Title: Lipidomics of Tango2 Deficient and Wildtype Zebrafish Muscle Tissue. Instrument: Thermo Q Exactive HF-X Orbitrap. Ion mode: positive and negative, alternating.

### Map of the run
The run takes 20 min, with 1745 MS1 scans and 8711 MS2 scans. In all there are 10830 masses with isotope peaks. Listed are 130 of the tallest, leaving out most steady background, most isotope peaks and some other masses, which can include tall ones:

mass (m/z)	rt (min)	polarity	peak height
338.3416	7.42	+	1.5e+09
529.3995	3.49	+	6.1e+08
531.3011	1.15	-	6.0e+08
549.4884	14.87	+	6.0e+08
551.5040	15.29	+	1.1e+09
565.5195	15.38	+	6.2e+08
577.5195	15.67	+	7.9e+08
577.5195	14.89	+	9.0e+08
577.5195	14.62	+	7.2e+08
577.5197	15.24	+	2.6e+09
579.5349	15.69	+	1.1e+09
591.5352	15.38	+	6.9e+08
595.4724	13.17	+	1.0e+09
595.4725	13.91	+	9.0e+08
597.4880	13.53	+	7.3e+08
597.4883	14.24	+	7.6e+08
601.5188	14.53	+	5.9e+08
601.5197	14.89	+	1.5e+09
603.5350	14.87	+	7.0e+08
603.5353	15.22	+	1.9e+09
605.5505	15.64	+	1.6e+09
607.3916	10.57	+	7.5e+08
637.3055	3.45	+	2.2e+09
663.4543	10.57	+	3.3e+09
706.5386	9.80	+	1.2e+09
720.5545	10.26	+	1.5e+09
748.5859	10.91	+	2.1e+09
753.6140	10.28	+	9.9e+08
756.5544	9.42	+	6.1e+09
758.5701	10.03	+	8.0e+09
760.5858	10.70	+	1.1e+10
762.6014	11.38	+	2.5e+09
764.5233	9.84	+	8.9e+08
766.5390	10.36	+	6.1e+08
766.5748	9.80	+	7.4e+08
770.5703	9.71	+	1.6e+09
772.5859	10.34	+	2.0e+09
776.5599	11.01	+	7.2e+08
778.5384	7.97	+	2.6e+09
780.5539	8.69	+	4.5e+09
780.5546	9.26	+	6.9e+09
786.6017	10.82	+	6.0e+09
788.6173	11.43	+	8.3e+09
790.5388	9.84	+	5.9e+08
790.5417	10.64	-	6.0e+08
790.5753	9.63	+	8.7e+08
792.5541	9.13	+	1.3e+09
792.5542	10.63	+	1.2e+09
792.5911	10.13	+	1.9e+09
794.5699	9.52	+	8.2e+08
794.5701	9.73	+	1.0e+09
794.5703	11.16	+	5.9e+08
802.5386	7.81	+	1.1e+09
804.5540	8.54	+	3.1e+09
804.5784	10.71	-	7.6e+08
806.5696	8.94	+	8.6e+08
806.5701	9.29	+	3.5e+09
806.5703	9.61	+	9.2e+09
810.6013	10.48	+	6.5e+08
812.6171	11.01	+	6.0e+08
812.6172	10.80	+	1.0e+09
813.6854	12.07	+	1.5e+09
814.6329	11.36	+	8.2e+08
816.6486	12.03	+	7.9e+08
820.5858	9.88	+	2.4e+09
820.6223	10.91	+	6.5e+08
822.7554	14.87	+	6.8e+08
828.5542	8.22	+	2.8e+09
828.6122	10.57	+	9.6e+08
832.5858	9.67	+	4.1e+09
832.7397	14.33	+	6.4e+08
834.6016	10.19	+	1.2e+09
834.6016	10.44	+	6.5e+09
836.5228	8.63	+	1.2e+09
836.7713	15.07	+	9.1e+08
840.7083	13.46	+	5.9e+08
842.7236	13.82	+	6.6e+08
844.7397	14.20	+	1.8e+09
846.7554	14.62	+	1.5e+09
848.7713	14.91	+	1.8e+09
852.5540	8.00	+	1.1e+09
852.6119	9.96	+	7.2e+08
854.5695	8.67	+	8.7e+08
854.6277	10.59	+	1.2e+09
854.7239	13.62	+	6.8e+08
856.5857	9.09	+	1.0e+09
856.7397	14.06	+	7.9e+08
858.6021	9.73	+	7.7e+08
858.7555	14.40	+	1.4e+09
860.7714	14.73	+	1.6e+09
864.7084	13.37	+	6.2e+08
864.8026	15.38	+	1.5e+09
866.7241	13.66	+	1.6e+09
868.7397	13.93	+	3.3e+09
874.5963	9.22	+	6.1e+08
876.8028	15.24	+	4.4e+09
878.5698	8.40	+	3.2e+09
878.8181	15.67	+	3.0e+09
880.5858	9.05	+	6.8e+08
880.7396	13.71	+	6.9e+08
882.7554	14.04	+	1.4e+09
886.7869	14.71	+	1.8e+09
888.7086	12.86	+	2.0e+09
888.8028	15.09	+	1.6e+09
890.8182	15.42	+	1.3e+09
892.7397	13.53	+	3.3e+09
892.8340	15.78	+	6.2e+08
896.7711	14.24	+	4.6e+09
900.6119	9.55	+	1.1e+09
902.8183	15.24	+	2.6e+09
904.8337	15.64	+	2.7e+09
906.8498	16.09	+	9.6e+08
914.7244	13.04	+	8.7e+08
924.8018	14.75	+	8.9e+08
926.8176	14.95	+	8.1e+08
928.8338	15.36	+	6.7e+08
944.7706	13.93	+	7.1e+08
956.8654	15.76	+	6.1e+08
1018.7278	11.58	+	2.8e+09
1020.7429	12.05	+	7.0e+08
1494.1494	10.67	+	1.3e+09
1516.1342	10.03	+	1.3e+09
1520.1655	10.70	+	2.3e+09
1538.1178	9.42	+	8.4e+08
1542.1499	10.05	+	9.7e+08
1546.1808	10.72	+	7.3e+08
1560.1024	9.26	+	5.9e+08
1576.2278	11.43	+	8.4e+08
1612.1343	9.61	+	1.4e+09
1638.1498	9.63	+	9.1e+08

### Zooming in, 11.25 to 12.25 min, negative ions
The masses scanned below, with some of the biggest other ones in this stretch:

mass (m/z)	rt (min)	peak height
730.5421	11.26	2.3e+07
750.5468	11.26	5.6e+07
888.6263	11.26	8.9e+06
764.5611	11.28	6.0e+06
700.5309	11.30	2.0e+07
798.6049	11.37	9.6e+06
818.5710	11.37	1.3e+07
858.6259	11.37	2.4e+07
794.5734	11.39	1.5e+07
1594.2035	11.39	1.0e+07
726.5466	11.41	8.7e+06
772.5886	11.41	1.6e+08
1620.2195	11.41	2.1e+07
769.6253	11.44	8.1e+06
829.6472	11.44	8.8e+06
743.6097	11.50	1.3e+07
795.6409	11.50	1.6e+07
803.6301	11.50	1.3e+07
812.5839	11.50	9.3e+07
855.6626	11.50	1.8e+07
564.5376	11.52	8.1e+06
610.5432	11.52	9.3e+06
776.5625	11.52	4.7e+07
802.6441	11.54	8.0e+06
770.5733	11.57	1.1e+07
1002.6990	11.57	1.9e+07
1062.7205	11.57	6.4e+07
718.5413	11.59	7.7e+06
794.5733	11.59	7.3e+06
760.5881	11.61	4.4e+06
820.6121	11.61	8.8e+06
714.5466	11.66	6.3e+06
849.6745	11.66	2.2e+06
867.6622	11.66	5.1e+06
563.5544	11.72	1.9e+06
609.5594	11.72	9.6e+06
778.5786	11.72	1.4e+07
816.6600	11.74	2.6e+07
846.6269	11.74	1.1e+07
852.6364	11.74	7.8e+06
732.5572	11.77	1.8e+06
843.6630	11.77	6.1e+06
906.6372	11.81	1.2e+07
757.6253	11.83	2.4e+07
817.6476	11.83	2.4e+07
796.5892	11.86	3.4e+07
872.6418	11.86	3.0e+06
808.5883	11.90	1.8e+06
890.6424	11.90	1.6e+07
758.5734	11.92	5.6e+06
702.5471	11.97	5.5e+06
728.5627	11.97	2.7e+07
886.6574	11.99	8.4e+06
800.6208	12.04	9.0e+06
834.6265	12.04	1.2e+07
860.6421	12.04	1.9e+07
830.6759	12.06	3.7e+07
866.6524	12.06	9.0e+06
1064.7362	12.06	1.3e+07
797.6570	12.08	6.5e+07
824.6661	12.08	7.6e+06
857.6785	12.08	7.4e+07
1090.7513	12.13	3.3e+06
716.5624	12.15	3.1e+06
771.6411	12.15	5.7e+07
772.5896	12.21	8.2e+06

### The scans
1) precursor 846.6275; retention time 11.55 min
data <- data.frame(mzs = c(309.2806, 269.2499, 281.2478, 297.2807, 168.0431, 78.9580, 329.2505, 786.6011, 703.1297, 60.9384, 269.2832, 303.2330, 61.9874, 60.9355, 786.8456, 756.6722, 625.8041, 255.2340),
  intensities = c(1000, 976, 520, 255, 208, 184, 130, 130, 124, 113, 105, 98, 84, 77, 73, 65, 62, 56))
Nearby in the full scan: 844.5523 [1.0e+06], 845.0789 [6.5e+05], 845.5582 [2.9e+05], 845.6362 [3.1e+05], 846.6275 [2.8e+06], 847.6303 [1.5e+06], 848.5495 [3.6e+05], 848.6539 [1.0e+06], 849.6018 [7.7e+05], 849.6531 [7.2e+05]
phosphatidylcholine; PC 17:0_20:1; C45H88NO8P; [M+HCOO]-.
Assigned peaks:
- m/z 168.0431 C4H11NO4P-
- m/z 255.2340 C16H31O2-
- m/z 269.2499 C17H33O2-
- m/z 297.2807 C19H37O2-
- m/z 309.2806 C20H37O2-
- m/z 329.2505 C22H33O2-

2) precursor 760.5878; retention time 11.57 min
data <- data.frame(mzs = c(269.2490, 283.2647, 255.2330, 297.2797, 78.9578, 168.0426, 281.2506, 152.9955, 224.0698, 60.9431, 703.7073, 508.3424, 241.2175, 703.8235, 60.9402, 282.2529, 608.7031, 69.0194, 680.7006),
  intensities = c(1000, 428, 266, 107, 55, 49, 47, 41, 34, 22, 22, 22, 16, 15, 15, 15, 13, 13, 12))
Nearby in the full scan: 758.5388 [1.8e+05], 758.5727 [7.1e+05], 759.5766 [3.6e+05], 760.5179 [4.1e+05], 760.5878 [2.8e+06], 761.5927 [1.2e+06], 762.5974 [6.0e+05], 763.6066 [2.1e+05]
Likely formula C42H84NO8P ([M-H]-, ion C42H83NO8P-). Confidence 0.92.
Assigned peaks:
- m/z 255.2330 C16H31O2-
- m/z 269.2490 C17H33O2-
- m/z 281.2506 C18H33O2-
- m/z 283.2647 C18H35O2-

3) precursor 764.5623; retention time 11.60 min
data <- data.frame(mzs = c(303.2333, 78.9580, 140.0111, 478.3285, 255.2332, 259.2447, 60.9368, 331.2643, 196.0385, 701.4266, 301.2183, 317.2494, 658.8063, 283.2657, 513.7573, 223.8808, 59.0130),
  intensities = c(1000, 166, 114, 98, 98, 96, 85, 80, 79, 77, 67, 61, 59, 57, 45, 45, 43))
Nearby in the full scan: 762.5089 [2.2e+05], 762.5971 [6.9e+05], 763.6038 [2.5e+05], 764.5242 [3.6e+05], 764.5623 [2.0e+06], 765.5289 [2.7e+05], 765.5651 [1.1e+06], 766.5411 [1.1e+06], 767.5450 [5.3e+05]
Best ion formula, uncertain: C44H79NO7P-.
Assigned peaks:
- m/z 140.0111 C6H4O4-•
- m/z 196.0385 C5H11NO5P-
- m/z 255.2332 C16H31O2-
- m/z 259.2447 C19H31-
- m/z 283.2657 C18H35O2-
- m/z 301.2183 C20H29O2-
- m/z 303.2333 C20H31O2-
- m/z 317.2494 C21H33O2-

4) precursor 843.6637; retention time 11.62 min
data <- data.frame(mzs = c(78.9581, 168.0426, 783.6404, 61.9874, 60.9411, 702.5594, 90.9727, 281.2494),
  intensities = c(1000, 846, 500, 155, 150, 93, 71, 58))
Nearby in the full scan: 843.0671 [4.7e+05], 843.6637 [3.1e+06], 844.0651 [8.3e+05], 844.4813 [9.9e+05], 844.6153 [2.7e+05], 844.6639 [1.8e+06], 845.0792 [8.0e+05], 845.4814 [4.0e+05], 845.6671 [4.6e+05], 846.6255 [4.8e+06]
sphingomyelin; SM 41:2;O2; C46H91N2O6P; [M+HCOO]-.
Assigned peaks:
- m/z 168.0426 C8H8O4-•
- m/z 281.2494 C18H33O2-
- m/z 783.6404 C45H88N2O6P-

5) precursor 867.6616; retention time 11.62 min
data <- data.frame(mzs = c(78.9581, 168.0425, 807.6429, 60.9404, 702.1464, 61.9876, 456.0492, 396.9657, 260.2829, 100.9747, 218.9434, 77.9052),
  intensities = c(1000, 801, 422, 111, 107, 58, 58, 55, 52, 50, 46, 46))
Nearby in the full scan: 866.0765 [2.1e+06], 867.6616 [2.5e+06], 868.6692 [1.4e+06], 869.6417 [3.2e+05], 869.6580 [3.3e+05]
Mass differences fit C2H4O2 to 807.6429. Small ions: 168.0425 C6H6N3O3-.

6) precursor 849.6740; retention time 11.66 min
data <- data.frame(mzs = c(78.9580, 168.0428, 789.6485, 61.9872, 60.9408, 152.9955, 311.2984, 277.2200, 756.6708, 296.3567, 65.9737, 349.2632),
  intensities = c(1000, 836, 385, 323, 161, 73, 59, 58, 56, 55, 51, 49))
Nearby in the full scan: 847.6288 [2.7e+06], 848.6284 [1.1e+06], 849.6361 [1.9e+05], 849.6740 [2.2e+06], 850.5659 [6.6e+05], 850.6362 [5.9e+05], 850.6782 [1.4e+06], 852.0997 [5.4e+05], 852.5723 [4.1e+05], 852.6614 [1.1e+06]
Ion formula C46H94N2O9P-; adduct and structure open.

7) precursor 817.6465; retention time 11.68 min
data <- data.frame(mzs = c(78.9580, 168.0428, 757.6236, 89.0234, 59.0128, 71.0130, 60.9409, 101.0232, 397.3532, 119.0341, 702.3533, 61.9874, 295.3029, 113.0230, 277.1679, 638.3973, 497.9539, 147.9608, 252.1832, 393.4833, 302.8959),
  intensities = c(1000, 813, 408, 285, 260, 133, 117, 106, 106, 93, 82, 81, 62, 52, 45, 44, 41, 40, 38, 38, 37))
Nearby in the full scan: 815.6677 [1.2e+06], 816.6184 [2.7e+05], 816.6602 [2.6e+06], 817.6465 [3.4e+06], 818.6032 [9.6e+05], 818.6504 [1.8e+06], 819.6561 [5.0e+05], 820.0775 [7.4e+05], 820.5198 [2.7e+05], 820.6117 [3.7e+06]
Fragments are those of a sphingomyelin. Mass fits SM 39:1;O2, C44H89N2O6P, as [M+HCOO]-.
Assigned peaks:
- m/z 168.0428 C8H8O4-•
- m/z 757.6236 C43H86N2O6P-

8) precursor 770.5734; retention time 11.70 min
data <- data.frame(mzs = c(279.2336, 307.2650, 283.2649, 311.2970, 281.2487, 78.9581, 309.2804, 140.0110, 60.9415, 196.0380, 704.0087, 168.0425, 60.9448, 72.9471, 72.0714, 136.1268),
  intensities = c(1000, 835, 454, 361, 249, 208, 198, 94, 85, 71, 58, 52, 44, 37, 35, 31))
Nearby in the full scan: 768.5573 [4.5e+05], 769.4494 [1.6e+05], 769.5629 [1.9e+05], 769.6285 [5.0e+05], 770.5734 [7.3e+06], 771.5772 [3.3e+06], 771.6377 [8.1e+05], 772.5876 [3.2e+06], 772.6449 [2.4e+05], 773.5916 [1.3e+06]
PE 38:2, C43H82NO8P, [M-H]-; phosphatidylethanolamine by its class-specific fragments.
Assigned peaks:
- m/z 196.0380 C5H11NO5P-
- m/z 279.2336 C18H31O2-
- m/z 283.2649 C18H35O2-
- m/z 307.2650 C20H35O2-
- m/z 309.2804 C20H37O2-
- m/z 311.2970 C20H39O2-

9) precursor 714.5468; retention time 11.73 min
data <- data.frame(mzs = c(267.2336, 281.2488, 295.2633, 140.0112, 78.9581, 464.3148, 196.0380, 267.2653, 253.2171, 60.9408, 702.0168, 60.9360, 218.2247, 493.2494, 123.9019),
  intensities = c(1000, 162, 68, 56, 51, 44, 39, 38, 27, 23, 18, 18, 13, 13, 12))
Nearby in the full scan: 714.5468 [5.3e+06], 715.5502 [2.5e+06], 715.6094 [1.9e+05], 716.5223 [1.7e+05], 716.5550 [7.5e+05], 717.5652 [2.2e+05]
Likely formula C40H78NO7P ([M-H]-, ion C40H77NO7P-). Confidence 0.96.
Assigned peaks:
- m/z 267.2336 C17H31O2-

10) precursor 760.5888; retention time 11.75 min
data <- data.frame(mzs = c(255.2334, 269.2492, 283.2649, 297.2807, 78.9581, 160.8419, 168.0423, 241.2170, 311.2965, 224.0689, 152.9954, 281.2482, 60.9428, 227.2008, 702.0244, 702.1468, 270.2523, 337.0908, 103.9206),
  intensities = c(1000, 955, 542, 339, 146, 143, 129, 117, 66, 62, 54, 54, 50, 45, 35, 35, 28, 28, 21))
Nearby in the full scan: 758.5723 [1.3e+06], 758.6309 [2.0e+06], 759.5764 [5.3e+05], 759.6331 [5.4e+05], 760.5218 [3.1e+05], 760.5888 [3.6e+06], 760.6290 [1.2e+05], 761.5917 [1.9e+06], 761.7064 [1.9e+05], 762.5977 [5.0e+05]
Likely formula C42H84NO8P ([M-H]-, ion C42H83NO8P-). Confidence 0.91. Class: Glycerophospholipids.
Assigned peaks:
- m/z 255.2334 C16H31O2-
- m/z 269.2492 C17H33O2-
- m/z 283.2649 C18H35O2-
- m/z 297.2807 C19H37O2-
- m/z 311.2965 C20H39O2-

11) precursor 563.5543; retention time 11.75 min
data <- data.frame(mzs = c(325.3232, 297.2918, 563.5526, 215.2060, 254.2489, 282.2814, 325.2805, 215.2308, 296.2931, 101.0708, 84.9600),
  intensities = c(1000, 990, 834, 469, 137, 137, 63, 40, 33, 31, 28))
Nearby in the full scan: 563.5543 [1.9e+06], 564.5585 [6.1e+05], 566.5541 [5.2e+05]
Likely formula C36H72N2O2 ([M-H]-, ion C36H71N2O2-). Confidence 0.95.
Structure candidates for C36H72N2O2 [M-H]-, most likely first:
- N-[2-(hexadecanoylamino)ethyl]octadecanamide, CCCCCCCCCCCCCCCCCC(=O)NCCNC(=O)CCCCCCCCCCCCCCC (46%)
- something else (54%)
Assigned peaks:
- m/z 282.2814 C18H36NO-
- m/z 297.2918 C18H37N2O-
- m/z 325.3232 C20H41N2O-
- m/z 563.5526 precursor

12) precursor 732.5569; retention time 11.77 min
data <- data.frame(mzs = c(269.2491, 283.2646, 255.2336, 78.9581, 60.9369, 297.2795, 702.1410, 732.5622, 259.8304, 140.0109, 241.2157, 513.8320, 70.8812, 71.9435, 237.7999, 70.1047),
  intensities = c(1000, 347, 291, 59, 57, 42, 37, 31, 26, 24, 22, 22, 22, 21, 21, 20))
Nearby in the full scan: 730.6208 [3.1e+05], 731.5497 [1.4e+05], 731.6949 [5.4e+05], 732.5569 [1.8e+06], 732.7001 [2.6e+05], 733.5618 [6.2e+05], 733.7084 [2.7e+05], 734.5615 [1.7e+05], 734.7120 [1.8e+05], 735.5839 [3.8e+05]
Likely formula C40H80NO8P ([M-H]-, ion C40H79NO8P-). Confidence 0.97.
Assigned peaks:
- m/z 255.2336 C16H31O2-
- m/z 269.2491 C17H33O2-
- m/z 283.2646 C18H35O2-
- m/z 732.5622 precursor

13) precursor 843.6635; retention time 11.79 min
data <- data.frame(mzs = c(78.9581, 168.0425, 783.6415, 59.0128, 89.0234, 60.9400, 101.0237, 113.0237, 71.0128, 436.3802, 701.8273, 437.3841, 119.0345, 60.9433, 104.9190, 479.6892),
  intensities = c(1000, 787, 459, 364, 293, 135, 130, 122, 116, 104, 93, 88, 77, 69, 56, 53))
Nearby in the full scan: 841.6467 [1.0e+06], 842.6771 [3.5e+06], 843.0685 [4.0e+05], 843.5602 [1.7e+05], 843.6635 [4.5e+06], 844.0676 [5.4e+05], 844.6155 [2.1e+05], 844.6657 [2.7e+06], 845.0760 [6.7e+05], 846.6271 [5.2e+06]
Fragments are those of a sphingomyelin. Mass fits SM 41:2;O2, C46H91N2O6P, as [M+HCOO]-.
Assigned peaks:
- m/z 119.0345 C4H7O4-
- m/z 168.0425 C8H8O4-•
- m/z 436.3802 C27H50NO3-
- m/z 783.6415 C45H88N2O6P-

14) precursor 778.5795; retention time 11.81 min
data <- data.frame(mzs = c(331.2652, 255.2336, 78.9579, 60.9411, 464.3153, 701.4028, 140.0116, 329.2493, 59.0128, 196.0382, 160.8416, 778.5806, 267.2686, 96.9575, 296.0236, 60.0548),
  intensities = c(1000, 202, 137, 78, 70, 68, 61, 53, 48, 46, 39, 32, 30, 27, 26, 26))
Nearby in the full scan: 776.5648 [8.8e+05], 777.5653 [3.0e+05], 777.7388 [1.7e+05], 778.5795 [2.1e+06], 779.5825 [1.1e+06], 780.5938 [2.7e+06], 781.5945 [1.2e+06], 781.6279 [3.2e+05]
Likely formula C45H82NO7P ([M-H]-, ion C45H81NO7P-). Confidence 0.95.
Assigned peaks:
- m/z 140.0116 C2H7NO4P-
- m/z 196.0382 C5H11NO5P-
- m/z 255.2336 C16H31O2-
- m/z 329.2493 C22H33O2-
- m/z 331.2652 C22H35O2-
- m/z 464.3153 C23H47NO6P-
- m/z 778.5806 precursor

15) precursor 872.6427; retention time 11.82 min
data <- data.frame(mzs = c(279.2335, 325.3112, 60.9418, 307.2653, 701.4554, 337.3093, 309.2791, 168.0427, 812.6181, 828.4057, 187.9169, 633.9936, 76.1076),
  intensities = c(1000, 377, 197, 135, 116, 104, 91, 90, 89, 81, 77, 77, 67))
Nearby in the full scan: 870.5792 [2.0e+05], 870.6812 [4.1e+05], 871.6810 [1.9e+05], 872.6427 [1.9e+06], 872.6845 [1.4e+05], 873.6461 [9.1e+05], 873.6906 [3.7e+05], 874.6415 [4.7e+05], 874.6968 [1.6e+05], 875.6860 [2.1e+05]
phosphatidylcholine; PC 18:2_21:0; C47H90NO8P; [M+HCOO]-.
Assigned peaks:
- m/z 279.2335 C18H31O2-
- m/z 307.2653 C20H35O2-
- m/z 812.6181 C46H87NO8P-

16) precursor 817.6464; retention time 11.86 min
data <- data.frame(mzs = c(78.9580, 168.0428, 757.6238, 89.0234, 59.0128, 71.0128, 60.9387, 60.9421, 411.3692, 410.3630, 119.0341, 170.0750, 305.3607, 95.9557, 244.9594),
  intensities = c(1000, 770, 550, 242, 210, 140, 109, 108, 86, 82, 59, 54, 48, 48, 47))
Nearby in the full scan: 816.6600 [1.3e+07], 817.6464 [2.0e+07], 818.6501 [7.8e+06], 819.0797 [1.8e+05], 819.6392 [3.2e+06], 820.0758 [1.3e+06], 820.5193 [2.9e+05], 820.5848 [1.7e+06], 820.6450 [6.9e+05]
SM 39:1;O2, C44H89N2O6P, [M+HCOO]-; sphingomyelin by its class-specific fragments.
Assigned peaks:
- m/z 168.0428 C8H8O4-•
- m/z 757.6238 C43H86N2O6P-

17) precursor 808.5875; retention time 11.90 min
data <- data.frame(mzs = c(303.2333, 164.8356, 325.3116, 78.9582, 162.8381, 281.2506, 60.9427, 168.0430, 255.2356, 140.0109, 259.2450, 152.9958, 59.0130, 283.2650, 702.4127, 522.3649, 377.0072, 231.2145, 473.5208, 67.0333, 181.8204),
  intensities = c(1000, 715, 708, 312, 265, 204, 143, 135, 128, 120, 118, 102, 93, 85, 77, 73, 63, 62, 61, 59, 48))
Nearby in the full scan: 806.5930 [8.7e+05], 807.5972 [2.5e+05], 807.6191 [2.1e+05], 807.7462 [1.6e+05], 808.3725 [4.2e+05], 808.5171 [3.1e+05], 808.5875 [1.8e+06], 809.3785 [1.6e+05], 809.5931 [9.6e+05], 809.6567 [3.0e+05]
Best ion formula, uncertain: C46H83NO8P-.
Assigned peaks:
- m/z 152.9958 C3H6O5P-
- m/z 168.0430 C4H11NO4P-
- m/z 259.2450 C19H31-
- m/z 281.2506 C18H33O2-
- m/z 283.2650 C18H35O2-
- m/z 303.2333 C20H31O2-
- m/z 325.3116 C21H41O2-

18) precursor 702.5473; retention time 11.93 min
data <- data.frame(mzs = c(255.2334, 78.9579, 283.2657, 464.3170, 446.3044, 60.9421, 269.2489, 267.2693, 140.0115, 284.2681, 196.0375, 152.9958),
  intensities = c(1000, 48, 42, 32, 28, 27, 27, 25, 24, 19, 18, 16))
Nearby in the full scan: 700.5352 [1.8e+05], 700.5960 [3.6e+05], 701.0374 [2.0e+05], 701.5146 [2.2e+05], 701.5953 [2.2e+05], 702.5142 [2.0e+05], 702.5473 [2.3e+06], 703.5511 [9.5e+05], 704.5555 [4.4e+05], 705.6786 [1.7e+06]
Likely formula C39H78NO7P ([M-H]-, ion C39H77NO7P-). Confidence 0.99.
Assigned peaks:
- m/z 255.2334 C16H31O2-
- m/z 283.2657 C18H35O2-

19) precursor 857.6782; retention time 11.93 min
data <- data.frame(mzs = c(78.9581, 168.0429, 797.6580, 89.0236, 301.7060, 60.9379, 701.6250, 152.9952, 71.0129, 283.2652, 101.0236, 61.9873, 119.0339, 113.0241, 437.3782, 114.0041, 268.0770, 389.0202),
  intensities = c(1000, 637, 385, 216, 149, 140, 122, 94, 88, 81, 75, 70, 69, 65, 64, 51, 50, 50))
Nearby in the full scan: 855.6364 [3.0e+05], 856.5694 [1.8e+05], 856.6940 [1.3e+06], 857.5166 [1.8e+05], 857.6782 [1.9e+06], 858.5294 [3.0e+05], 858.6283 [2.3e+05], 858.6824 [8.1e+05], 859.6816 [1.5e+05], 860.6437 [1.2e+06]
Level 3: SM 42:2;O2 | C47H93N2O6P | [M+HCOO]-.
Assigned peaks:
- m/z 113.0241 C5H5O3-
- m/z 168.0429 C4H11NO4P-
- m/z 283.2652 C18H35O2-
- m/z 797.6580 C46H90N2O6P-

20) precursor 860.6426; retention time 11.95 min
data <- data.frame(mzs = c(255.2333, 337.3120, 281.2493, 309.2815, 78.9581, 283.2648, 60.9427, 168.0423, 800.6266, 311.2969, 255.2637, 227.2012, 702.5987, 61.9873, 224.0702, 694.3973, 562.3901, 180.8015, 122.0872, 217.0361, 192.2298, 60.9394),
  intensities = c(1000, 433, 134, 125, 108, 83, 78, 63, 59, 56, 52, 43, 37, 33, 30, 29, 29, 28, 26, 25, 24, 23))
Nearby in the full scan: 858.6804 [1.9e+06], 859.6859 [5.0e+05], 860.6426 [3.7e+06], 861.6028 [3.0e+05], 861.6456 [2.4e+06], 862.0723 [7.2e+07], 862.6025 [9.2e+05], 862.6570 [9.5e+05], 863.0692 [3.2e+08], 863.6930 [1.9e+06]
[M+HCOO]- of PC 38:1, C46H90NO8P. Confidence 0.96.
Assigned peaks:
- m/z 255.2333 C16H31O2-
- m/z 281.2493 C18H33O2-
- m/z 283.2648 C18H35O2-
- m/z 309.2815 C20H37O2-
- m/z 311.2969 C20H39O2-
- m/z 337.3120 C22H41O2-

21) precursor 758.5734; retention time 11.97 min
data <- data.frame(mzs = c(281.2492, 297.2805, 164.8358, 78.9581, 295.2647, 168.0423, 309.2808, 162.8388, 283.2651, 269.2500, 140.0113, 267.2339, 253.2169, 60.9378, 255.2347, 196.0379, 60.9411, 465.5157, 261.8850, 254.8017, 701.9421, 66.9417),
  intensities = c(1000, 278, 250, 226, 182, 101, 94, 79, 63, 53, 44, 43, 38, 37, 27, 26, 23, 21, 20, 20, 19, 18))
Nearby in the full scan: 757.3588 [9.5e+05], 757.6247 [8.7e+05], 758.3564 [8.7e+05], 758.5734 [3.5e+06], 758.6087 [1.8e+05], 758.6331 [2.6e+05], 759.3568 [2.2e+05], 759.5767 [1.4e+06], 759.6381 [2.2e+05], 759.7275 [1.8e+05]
[M-H]- of PE 18:1_19:0, C42H82NO8P (rule-based lipid annotation).
Assigned peaks:
- m/z 267.2339 C17H31O2-
- m/z 269.2500 C17H33O2-
- m/z 281.2492 C18H33O2-
- m/z 283.2651 C18H35O2-
- m/z 295.2647 C19H35O2-
- m/z 297.2805 C19H37O2-
- m/z 309.2808 C20H37O2-

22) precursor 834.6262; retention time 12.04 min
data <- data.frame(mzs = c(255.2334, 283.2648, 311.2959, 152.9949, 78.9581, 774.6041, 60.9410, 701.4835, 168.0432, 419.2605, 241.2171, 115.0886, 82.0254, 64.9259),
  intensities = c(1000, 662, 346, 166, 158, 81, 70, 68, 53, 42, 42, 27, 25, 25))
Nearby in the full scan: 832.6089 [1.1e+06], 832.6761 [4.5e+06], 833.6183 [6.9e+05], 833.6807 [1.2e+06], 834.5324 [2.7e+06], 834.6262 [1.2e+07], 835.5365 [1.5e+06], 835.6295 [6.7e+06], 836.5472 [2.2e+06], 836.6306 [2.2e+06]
Level 3: PC 36:0 | C44H88NO8P | [M+HCOO]-.
Assigned peaks:
- m/z 168.0432 C4H11NO4P-
- m/z 255.2334 C16H31O2-
- m/z 283.2648 C18H35O2-
- m/z 311.2959 C20H39O2-
- m/z 419.2605 C28H35O3-
- m/z 774.6041 C43H85NO8P-

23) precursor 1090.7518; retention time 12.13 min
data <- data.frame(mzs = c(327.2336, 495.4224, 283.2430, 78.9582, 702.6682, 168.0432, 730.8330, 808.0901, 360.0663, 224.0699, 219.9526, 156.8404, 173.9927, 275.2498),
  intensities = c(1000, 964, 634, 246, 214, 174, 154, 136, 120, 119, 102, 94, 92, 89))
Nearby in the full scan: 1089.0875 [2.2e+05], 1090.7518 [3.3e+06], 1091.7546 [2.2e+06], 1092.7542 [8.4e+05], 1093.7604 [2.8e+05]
[M+HCOO]- of PC 56:12, C64H104NO8P. Confidence 0.93.
Assigned peaks:
- m/z 168.0432 C4H11NO4P-
- m/z 224.0699 C7H15NO5P-
- m/z 327.2336 C22H31O2-
- m/z 360.0663 C17H15NO6P-
- m/z 495.4224 C34H55O2-

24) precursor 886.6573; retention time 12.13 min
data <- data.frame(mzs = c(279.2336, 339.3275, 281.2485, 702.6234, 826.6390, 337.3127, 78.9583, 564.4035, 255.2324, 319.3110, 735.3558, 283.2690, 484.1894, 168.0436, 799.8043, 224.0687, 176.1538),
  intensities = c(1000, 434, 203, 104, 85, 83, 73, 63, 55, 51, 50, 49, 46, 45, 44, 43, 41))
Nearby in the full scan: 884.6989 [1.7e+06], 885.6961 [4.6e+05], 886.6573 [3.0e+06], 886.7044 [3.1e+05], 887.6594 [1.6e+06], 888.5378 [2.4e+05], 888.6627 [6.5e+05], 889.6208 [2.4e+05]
Lipid: PC 18:2_22:0 (C48H92NO8P, [M+HCOO]-).
Assigned peaks:
- m/z 168.0436 C4H11NO4P-
- m/z 279.2336 C18H31O2-
- m/z 337.3127 C22H41O2-
- m/z 339.3275 C22H43O2-
- m/z 702.6234 C48H80NO2-
- m/z 826.6390 C47H89NO8P-

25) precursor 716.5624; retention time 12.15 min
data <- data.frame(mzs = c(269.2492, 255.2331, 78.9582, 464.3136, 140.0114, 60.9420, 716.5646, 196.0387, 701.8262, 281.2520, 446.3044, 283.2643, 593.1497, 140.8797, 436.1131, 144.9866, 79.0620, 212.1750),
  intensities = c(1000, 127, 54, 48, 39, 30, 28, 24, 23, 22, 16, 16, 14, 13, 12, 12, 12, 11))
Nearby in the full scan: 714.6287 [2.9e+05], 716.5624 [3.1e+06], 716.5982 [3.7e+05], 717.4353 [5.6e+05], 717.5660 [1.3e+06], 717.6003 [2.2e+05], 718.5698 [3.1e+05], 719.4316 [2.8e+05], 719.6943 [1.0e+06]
Likely formula C40H80NO7P ([M-H]-, ion C40H79NO7P-). Confidence 0.97.
Assigned peaks:
- m/z 255.2331 C16H31O2-
- m/z 269.2492 C17H33O2-
- m/z 716.5646 precursor

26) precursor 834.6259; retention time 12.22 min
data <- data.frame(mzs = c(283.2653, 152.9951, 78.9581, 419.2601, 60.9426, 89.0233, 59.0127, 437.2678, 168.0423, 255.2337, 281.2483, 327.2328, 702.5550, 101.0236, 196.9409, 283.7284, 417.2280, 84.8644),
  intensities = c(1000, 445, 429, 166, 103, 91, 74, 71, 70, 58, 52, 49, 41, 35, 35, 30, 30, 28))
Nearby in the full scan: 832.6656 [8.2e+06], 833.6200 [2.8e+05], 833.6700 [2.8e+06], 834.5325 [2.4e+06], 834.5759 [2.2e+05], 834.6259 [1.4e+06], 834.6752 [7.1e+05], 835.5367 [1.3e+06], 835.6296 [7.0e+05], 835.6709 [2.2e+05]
Ion formula C45H89NO10P-; adduct and structure open. A better scan would help confirm this. Confidence 0.96. The spectrum may be mixed.
Assigned peaks:
- m/z 255.2337 C16H31O2-
- m/z 283.2653 C18H35O2-
- m/z 327.2328 C15H36O5P-
- m/z 419.2601 C28H35O3-
- m/z 437.2678 C21H42O7P-

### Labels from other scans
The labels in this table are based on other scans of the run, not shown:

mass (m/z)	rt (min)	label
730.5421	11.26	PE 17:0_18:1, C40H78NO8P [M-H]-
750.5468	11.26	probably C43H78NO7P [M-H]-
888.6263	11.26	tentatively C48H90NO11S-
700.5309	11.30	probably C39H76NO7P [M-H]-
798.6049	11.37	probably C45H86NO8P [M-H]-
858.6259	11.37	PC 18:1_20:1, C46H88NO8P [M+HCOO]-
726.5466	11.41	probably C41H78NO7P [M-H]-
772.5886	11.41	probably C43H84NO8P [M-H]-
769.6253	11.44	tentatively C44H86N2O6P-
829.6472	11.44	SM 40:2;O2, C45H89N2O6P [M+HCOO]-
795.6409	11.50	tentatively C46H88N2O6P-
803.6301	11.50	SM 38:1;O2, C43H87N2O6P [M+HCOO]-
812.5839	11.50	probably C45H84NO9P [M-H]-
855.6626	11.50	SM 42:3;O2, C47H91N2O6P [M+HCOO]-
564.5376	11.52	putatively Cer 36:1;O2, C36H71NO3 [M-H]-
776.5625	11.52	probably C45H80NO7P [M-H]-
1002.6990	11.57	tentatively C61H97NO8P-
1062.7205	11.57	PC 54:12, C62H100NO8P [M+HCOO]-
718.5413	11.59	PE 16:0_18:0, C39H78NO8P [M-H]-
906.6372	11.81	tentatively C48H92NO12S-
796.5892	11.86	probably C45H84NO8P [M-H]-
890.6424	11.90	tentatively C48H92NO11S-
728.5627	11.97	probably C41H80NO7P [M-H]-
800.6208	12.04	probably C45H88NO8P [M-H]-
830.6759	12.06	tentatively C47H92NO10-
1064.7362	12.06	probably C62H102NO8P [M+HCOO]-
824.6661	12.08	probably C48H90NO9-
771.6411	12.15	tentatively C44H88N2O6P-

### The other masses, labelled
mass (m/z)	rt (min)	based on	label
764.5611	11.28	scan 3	tentatively C44H79NO7P-
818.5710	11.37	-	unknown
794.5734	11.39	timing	probably [M+Na-2H]- of the molecule that gives 772.5886 (C43H84NO8P)
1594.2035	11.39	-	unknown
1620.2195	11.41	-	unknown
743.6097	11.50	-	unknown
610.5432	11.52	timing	probably [M+HCOO]- of the molecule that gives 564.5376 (putatively Cer 36:1;O2)
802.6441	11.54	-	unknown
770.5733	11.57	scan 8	PE 38:2, C43H82NO8P [M-H]-
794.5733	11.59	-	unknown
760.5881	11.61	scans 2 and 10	probably C42H84NO8P [M-H]-
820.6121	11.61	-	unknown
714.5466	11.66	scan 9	probably C40H78NO7P [M-H]-
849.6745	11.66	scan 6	probably C46H94N2O9P-
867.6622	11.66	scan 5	unknown
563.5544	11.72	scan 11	probably C36H72N2O2 [M-H]-
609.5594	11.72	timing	probably [M+HCOO]- of the molecule that gives 563.5544 (C36H72N2O2)
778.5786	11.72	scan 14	probably C45H82NO7P [M-H]-
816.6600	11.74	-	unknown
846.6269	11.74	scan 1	PC 17:0_20:1, C45H88NO8P [M+HCOO]-
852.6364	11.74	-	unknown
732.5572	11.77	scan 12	probably C40H80NO8P [M-H]-
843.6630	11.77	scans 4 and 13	SM 41:2;O2, C46H91N2O6P [M+HCOO]-
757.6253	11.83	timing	probably an in-source fragment of the molecule that gives 817.6476 (SM 39:1;O2)
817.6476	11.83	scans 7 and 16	SM 39:1;O2, C44H89N2O6P [M+HCOO]-
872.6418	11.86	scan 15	PC 18:2_21:0, C47H90NO8P [M+HCOO]-
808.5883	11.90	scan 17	tentatively C46H83NO8P-
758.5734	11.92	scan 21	PE 18:1_19:0, C42H82NO8P [M-H]-
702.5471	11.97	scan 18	probably C39H78NO7P [M-H]-
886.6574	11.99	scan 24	PC 18:2_22:0, C48H92NO8P [M+HCOO]-
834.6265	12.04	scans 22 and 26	PC 36:0, C44H88NO8P [M+HCOO]-
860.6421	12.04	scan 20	PC 38:1, C46H90NO8P [M+HCOO]-
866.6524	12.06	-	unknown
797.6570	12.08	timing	probably an in-source fragment of the molecule that gives 857.6785 (SM 42:2;O2)
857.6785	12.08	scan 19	SM 42:2;O2, C47H93N2O6P [M+HCOO]-
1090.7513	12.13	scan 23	PC 56:12, C64H104NO8P [M+HCOO]-
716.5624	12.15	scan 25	probably C40H80NO7P [M-H]-
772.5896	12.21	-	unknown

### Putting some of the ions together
- At 11.41 min, 2 masses probably come from one molecule, C43H84NO8P: 772.5886 [M-H]- and 794.5734 [M+Na-2H]-.
- At 11.52 min, 2 masses probably come from one molecule, putatively Cer 36:1;O2 (C36H71NO3): 564.5376 [M-H]- and 610.5432 [M+HCOO]-.
- At 11.72 min, 2 masses probably come from one molecule, C36H72N2O2: 563.5544 [M-H]- and 609.5594 [M+HCOO]-.
- At 11.83 min, 2 masses probably come from one molecule, SM 39:1;O2 (C44H89N2O6P): 817.6476 [M+HCOO]- and 757.6253 fragment.
- At 12.08 min, 2 masses probably come from one molecule, SM 42:2;O2 (C47H93N2O6P): 857.6785 [M+HCOO]- and 797.6570 fragment.